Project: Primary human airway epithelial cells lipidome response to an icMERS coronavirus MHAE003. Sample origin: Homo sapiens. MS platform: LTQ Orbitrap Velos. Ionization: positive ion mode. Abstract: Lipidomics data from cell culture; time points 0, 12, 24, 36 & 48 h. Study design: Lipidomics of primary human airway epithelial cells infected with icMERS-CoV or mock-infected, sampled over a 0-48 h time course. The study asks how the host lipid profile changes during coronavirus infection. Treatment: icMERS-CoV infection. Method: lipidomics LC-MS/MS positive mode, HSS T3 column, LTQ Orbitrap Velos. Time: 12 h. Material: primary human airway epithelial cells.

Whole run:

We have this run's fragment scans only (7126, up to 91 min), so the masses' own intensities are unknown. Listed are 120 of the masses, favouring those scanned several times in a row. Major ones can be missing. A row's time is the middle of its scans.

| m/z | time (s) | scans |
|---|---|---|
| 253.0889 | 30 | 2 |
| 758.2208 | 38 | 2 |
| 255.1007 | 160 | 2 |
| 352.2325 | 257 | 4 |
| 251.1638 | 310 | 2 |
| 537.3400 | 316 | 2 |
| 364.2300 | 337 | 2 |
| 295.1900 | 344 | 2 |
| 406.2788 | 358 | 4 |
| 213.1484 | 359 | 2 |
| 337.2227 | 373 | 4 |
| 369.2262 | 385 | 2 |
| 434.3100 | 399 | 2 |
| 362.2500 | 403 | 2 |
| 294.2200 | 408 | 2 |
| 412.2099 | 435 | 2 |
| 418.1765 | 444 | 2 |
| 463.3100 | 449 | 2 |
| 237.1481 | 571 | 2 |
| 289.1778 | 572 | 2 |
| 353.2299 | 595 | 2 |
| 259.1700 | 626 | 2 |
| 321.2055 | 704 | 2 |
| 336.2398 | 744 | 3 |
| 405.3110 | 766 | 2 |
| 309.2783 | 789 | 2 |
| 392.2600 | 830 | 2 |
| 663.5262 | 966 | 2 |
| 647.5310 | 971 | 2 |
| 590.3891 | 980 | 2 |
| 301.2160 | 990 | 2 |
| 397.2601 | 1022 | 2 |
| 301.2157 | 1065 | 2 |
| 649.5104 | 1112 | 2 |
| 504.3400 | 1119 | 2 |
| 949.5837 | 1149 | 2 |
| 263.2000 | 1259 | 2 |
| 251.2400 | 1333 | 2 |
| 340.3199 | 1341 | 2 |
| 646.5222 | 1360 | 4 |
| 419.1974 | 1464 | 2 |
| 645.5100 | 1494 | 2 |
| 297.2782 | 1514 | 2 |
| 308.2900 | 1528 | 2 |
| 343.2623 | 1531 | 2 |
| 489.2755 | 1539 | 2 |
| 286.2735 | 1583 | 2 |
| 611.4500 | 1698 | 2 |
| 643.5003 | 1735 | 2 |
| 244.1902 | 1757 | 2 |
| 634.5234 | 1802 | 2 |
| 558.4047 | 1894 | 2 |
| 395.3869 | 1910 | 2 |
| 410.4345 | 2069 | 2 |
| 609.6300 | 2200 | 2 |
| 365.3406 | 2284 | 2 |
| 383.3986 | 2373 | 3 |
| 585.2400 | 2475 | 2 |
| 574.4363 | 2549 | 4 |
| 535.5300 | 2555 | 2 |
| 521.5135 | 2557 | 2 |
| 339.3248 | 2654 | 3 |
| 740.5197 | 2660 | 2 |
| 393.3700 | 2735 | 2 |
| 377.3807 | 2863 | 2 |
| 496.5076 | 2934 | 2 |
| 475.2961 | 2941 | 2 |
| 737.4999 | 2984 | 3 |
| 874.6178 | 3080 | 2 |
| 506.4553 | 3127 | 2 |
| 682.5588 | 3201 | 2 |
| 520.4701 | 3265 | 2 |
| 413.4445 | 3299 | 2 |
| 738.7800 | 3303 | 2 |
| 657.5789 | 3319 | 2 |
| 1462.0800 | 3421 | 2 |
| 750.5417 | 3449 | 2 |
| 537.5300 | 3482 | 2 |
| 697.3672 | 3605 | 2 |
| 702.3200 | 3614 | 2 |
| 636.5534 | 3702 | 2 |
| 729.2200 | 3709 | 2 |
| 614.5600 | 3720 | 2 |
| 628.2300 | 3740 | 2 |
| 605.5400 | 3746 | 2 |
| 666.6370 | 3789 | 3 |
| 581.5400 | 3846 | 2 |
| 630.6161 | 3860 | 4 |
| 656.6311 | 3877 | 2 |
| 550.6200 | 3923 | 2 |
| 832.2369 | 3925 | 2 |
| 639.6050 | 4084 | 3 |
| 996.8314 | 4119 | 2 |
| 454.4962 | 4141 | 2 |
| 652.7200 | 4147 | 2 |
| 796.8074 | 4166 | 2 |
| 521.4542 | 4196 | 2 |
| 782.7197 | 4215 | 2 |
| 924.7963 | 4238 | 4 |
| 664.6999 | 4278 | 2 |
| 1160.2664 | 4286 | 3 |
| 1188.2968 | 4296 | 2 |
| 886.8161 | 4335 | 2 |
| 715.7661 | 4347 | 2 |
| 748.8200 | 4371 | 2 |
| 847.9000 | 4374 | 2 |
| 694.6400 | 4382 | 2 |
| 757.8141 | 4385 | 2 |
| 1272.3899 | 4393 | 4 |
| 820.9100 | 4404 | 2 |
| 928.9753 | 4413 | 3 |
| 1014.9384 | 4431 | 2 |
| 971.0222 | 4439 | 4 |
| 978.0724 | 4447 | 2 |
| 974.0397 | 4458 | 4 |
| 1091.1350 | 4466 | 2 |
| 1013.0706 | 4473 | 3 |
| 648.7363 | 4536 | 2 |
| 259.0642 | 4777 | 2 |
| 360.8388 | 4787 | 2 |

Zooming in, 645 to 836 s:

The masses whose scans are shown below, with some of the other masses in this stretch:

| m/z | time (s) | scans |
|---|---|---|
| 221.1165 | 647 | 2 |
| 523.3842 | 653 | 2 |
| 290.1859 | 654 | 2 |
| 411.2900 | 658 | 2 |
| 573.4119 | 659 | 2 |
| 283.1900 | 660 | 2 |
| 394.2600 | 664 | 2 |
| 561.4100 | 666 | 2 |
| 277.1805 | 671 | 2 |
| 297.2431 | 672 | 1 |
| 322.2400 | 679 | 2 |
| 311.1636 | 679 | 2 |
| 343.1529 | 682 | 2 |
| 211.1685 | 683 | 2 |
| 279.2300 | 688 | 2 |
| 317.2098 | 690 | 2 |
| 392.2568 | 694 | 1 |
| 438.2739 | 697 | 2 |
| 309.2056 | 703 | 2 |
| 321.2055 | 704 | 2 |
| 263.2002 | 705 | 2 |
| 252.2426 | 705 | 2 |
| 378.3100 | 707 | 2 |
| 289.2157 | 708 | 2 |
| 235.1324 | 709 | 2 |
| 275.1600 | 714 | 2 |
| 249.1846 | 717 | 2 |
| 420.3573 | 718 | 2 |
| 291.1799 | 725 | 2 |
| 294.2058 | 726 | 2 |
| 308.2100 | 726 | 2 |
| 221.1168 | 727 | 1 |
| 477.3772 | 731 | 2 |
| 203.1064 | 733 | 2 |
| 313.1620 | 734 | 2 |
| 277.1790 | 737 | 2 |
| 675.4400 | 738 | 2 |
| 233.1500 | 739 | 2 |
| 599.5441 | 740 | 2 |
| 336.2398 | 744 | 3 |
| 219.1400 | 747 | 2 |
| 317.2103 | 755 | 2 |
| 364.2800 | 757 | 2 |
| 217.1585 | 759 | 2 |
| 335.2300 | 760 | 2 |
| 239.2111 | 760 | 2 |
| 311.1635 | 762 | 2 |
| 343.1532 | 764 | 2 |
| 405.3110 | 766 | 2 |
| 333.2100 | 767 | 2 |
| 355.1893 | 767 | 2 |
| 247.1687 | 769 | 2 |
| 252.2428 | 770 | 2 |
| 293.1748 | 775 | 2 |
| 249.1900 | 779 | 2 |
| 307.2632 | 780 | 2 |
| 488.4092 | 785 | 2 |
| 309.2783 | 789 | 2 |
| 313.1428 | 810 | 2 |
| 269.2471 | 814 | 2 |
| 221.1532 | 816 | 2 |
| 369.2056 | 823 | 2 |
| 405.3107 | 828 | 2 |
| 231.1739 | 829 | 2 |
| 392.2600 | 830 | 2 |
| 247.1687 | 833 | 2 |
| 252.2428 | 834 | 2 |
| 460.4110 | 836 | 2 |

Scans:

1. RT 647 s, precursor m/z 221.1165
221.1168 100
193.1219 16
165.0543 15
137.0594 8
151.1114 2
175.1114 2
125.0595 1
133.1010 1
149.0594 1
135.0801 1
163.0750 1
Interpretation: Ion formula C13H17O3+; adduct and structure open.

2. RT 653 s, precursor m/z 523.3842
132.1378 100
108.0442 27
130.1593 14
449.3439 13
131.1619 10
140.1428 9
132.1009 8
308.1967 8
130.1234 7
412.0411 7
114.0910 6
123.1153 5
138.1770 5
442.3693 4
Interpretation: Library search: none. No confident formula. Fragments with one fitting formula: 140.1428 C9H18N+, 132.1378 C7H18NO+, 130.1593 C8H20N+, 130.1234 C7H16NO+.

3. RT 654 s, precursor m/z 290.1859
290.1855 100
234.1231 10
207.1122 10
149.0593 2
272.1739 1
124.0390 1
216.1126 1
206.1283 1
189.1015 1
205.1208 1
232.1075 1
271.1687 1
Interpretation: Fragment formulas: 272.1739 C16H22N3O+, 234.1231 C12H16N3O2+, 207.1122 C11H15N2O2+, 149.0593 C9H9O2+. C16H24N3O2+; most likely C16H23N3O2 as [M+H]+. No structure assigned.

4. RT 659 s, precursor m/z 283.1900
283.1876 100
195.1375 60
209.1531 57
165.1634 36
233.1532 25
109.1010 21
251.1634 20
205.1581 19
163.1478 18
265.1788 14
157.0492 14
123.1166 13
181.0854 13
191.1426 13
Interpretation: C16H27O4+; most likely C16H26O4 as [M+H]+. No structure assigned.

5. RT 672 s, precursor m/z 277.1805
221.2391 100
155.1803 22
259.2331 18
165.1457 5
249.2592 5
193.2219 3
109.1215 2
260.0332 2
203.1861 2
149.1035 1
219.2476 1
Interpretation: Ion formula C17H25O3+; adduct and structure open. A better scan would help confirm this. Much of the strong signal is not assigned to this ion.

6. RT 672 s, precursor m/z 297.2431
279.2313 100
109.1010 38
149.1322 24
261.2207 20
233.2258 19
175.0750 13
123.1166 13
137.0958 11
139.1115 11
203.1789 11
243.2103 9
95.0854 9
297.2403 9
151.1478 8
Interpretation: Assigned product ions: 279.2313 C18H31O2+, 109.1010 C8H13+. C18H33O3+; most likely C18H32O3 as [M+H]+. No structure assigned.

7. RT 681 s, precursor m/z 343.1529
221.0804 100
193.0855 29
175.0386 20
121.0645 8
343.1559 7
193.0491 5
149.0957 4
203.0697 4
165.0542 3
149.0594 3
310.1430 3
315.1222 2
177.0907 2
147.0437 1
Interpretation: Peaks explained: 221.0804 C12H13O4+, 193.0855 C11H13O3+. C20H23O5+; most likely C20H22O5 as [M+H]+. No structure assigned.

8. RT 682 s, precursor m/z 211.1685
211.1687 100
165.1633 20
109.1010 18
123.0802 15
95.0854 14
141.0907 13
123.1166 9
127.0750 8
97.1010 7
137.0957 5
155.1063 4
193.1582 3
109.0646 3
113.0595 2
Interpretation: C13H23O2+; most likely C13H22O2 as [M+H]+. No structure assigned.
Candidates for C13H22O2 [M+H]+, with the chance of each:
2-heptyl-3,4-dimethyl-2H-furan-5-one, CCCCCCCC1OC(=O)C(C)=C1C: 0.17
5-methyl-3-(5-methylheptyl)furan-2(5H)-one, CCC(C)CCCCC1=CC(C)OC1=O: 0.04
3-nonylideneoxolan-2-one, CCCCCCCCC=C1CCOC1=O: 0.03
something else: 0.76

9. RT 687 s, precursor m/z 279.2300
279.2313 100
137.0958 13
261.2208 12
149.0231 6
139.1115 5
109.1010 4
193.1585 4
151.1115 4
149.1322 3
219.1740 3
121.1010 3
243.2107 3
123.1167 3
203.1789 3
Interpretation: Peaks explained: 261.2208 C18H29O+, 139.1115 C9H15O+, 137.0958 C9H13O+, 109.1010 C8H13+. Ion formula C18H31O2+; adduct and structure open.

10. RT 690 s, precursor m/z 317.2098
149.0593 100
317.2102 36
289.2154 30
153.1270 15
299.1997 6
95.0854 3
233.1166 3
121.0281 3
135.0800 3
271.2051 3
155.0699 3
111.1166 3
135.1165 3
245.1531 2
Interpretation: Fragment formulas: 289.2154 C19H29O2+, 153.1270 C10H17O+, 149.0593 C9H9O2+. Ion formula C20H29O3+; adduct and structure open.

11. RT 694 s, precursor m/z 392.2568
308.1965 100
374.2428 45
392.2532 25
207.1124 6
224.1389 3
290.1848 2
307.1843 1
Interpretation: Peaks explained: 374.2428 C21H32N3O3+, 308.1965 C16H26N3O3+. C21H34N3O4+; most likely C21H33N3O4 as [M+H]+. No structure assigned.
Candidates for C21H33N3O4 [M+H]+, with the chance of each:
CC(C)(C)C(=O)Nc1cc(NC(=O)C(C)(C)C)c(O)c(NC(=O)C(C)(C)C)c1 (in silico): 0.04
CC(C)CC(=O)Nc1cc(NC(=O)CC(C)C)c(O)c(NC(=O)CC(C)C)c1 (in silico): 0.04
CCCCC(=O)Nc1cc(NC(=O)CCCC)c(O)c(NC(=O)CCCC)c1 (in silico): 0.03
something else: 0.89

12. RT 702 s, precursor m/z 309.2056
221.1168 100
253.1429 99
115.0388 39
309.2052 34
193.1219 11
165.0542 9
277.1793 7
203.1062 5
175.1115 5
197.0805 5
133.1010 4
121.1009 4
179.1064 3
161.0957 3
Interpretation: Ion formula C18H29O4+; adduct and structure open.

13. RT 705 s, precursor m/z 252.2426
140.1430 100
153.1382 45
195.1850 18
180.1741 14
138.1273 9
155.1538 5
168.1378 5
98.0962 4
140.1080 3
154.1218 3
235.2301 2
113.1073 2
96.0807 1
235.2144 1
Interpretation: C15H30N3+; most likely C15H29N3 as [M+H]+. No structure assigned.

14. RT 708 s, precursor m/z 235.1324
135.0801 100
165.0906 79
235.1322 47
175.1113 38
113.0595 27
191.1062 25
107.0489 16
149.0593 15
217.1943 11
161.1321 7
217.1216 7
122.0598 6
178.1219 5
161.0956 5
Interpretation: Fragment formulas: 191.1062 C12H15O2+, 175.1113 C12H15O+, 165.0906 C10H13O2+, 135.0801 C9H11O+, 113.0595 C6H9O2+, 107.0489 C7H7O+. Ion formula C14H19O3+; adduct and structure open.

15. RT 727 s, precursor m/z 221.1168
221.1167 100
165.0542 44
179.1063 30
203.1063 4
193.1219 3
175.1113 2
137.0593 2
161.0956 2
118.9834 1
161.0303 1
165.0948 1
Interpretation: Peaks explained: 203.1063 C13H15O2+, 193.1219 C12H17O2+, 179.1063 C11H15O2+, 175.1113 C12H15O+, 165.0542 C9H9O3+, 137.0593 C8H9O2+. Ion formula C13H17O3+; adduct and structure open.

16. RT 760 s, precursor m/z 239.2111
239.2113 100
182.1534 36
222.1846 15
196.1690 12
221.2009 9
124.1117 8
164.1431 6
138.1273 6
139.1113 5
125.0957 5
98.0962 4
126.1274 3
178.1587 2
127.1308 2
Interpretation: Assigned ions: 222.1846 C14H24NO+, 221.2009 C14H25N2+, 196.1690 C12H22NO+, 182.1534 C11H20NO+, 164.1431 C11H18N+, 124.1117 C8H14N+. C14H27N2O+; most likely C14H26N2O as [M+H]+. No structure assigned.

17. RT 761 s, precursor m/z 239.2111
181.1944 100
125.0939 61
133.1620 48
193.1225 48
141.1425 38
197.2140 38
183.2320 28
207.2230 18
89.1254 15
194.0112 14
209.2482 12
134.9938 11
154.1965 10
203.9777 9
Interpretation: Ion formula C14H27N2O+; adduct and structure open. A better scan would help confirm this. Much of the strong signal is not assigned to this ion.

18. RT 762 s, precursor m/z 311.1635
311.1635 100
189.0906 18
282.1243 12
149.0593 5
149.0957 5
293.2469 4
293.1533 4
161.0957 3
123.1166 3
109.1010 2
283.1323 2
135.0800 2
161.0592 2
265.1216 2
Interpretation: Fragments: 189.0906 C12H13O2+, 149.0957 C10H13O+, 149.0593 C9H9O2+. Ion formula C20H23O3+; adduct and structure open.

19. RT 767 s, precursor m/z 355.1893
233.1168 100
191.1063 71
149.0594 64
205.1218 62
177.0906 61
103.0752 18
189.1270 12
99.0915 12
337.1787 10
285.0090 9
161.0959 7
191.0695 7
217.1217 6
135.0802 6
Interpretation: Fragment formulas: 233.1168 C14H17O3+, 191.1063 C12H15O2+. Ion formula C22H27O4+; adduct and structure open.

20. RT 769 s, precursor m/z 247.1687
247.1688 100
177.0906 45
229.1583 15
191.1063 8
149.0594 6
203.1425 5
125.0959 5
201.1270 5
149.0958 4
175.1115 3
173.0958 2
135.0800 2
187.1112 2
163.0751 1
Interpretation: Peaks explained: 229.1583 C16H21O+, 191.1063 C12H15O2+, 177.0906 C11H13O2+, 149.0594 C9H9O2+. Ion formula C16H23O2+; adduct and structure open.

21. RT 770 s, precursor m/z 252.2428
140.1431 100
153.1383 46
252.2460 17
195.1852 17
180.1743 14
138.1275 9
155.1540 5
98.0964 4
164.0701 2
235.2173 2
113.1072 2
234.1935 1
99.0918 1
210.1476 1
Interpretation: C15H30N3+; most likely C15H29N3 as [M+H]+. No structure assigned.

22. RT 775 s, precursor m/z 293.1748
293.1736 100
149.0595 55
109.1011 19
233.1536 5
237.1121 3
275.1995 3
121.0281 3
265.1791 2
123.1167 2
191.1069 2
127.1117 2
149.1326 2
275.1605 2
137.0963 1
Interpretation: Ion formula C17H25O4+; adduct and structure open.

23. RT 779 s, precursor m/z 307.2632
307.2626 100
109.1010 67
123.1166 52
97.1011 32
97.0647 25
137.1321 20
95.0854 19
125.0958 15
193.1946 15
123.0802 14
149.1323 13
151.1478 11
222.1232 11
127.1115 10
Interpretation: C20H35O2+; most likely C20H34O2 as [M+H]+. No structure assigned.

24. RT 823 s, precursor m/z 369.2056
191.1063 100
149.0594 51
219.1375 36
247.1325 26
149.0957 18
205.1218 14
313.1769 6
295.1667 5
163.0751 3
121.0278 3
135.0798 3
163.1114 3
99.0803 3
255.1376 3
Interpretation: Ion formula C23H29O4+; adduct and structure open. Likely class: Organooxygen compounds.

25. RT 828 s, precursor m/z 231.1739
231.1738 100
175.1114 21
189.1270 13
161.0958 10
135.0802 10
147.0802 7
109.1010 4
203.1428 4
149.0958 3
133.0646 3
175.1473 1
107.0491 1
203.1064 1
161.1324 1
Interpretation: Ion formula C16H23O+; adduct and structure open.

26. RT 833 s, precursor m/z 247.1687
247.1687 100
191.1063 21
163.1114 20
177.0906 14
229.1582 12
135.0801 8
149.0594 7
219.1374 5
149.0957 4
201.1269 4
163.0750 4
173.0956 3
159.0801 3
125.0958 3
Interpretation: Ion formula C16H23O2+; adduct and structure open.

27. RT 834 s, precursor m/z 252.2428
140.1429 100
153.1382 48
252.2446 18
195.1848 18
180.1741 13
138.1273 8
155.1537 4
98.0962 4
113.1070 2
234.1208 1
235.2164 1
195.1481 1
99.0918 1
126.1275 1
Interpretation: C15H30N3+; most likely C15H29N3 as [M+H]+. No structure assigned.

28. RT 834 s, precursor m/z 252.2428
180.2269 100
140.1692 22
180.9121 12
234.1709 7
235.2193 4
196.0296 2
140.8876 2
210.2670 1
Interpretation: Ion formula C15H30N3+; adduct and structure open. A better scan would help confirm this. Much of the strong signal is not assigned to this ion.

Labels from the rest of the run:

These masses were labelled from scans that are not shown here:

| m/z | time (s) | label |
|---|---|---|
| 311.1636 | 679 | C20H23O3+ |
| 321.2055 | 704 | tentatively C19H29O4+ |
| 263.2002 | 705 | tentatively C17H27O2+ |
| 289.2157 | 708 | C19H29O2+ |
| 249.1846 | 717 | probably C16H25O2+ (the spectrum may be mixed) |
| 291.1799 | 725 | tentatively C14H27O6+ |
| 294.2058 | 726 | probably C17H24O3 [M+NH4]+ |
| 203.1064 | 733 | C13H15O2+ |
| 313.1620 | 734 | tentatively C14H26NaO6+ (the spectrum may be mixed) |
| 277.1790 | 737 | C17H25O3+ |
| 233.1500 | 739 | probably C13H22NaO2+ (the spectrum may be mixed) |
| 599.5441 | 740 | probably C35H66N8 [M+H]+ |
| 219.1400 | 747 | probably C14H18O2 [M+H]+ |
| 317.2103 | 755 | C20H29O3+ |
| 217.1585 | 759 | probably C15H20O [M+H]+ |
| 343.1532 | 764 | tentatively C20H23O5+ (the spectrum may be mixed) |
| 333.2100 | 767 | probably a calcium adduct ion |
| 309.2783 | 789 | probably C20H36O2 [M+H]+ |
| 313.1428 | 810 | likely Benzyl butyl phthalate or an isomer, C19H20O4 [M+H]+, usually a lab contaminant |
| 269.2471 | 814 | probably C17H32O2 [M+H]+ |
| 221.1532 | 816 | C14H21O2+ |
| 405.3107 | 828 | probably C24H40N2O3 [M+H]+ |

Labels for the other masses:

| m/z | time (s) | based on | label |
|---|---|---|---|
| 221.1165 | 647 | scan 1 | C13H17O3+ |
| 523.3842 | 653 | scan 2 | unknown |
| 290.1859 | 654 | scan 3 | probably C16H23N3O2 [M+H]+ |
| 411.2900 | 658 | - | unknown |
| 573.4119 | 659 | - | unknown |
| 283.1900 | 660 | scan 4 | probably C16H26O4 [M+H]+ |
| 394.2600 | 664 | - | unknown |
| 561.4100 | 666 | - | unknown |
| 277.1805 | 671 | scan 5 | probably C17H25O3+ (the spectrum may be mixed) |
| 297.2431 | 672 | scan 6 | probably C18H32O3 [M+H]+ |
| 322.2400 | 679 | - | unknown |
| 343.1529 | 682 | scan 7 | probably C20H22O5 [M+H]+ |
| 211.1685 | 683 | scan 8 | probably C13H22O2 [M+H]+ |
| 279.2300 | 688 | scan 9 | C18H31O2+ |
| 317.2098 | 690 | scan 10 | C20H29O3+ |
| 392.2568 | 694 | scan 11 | probably C21H33N3O4 [M+H]+ |
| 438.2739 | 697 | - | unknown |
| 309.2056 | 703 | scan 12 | C18H29O4+ |
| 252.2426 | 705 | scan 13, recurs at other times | probably C15H29N3 [M+H]+ (perhaps background, or a peak's tail) |
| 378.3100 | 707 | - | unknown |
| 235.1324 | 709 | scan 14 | C14H19O3+ |
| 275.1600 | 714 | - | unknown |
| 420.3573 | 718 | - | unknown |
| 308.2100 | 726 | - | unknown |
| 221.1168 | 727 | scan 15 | C13H17O3+ |
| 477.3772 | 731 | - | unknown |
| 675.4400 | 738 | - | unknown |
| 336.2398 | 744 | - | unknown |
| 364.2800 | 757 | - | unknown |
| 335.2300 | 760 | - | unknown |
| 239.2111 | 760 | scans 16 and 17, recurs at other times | probably C14H26N2O [M+H]+ (perhaps background, or a peak's tail) |
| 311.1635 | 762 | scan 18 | C20H23O3+ |
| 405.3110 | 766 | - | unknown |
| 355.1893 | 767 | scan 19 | C22H27O4+ |
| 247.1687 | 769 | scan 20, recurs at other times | C16H23O2+ (perhaps background, or a peak's tail) |
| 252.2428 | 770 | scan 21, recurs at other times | probably C15H29N3 [M+H]+ (perhaps background, or a peak's tail) |
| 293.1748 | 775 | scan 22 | C17H25O4+ |
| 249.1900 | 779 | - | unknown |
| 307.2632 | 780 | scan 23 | probably C20H34O2 [M+H]+ |
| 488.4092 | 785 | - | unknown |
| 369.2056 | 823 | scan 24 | C23H29O4+ |
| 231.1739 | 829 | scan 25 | C16H23O+ |
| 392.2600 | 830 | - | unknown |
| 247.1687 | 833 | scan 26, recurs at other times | C16H23O2+ (perhaps background, or a peak's tail) |
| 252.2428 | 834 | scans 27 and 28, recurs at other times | probably C15H29N3 [M+H]+ (perhaps background, or a peak's tail) |
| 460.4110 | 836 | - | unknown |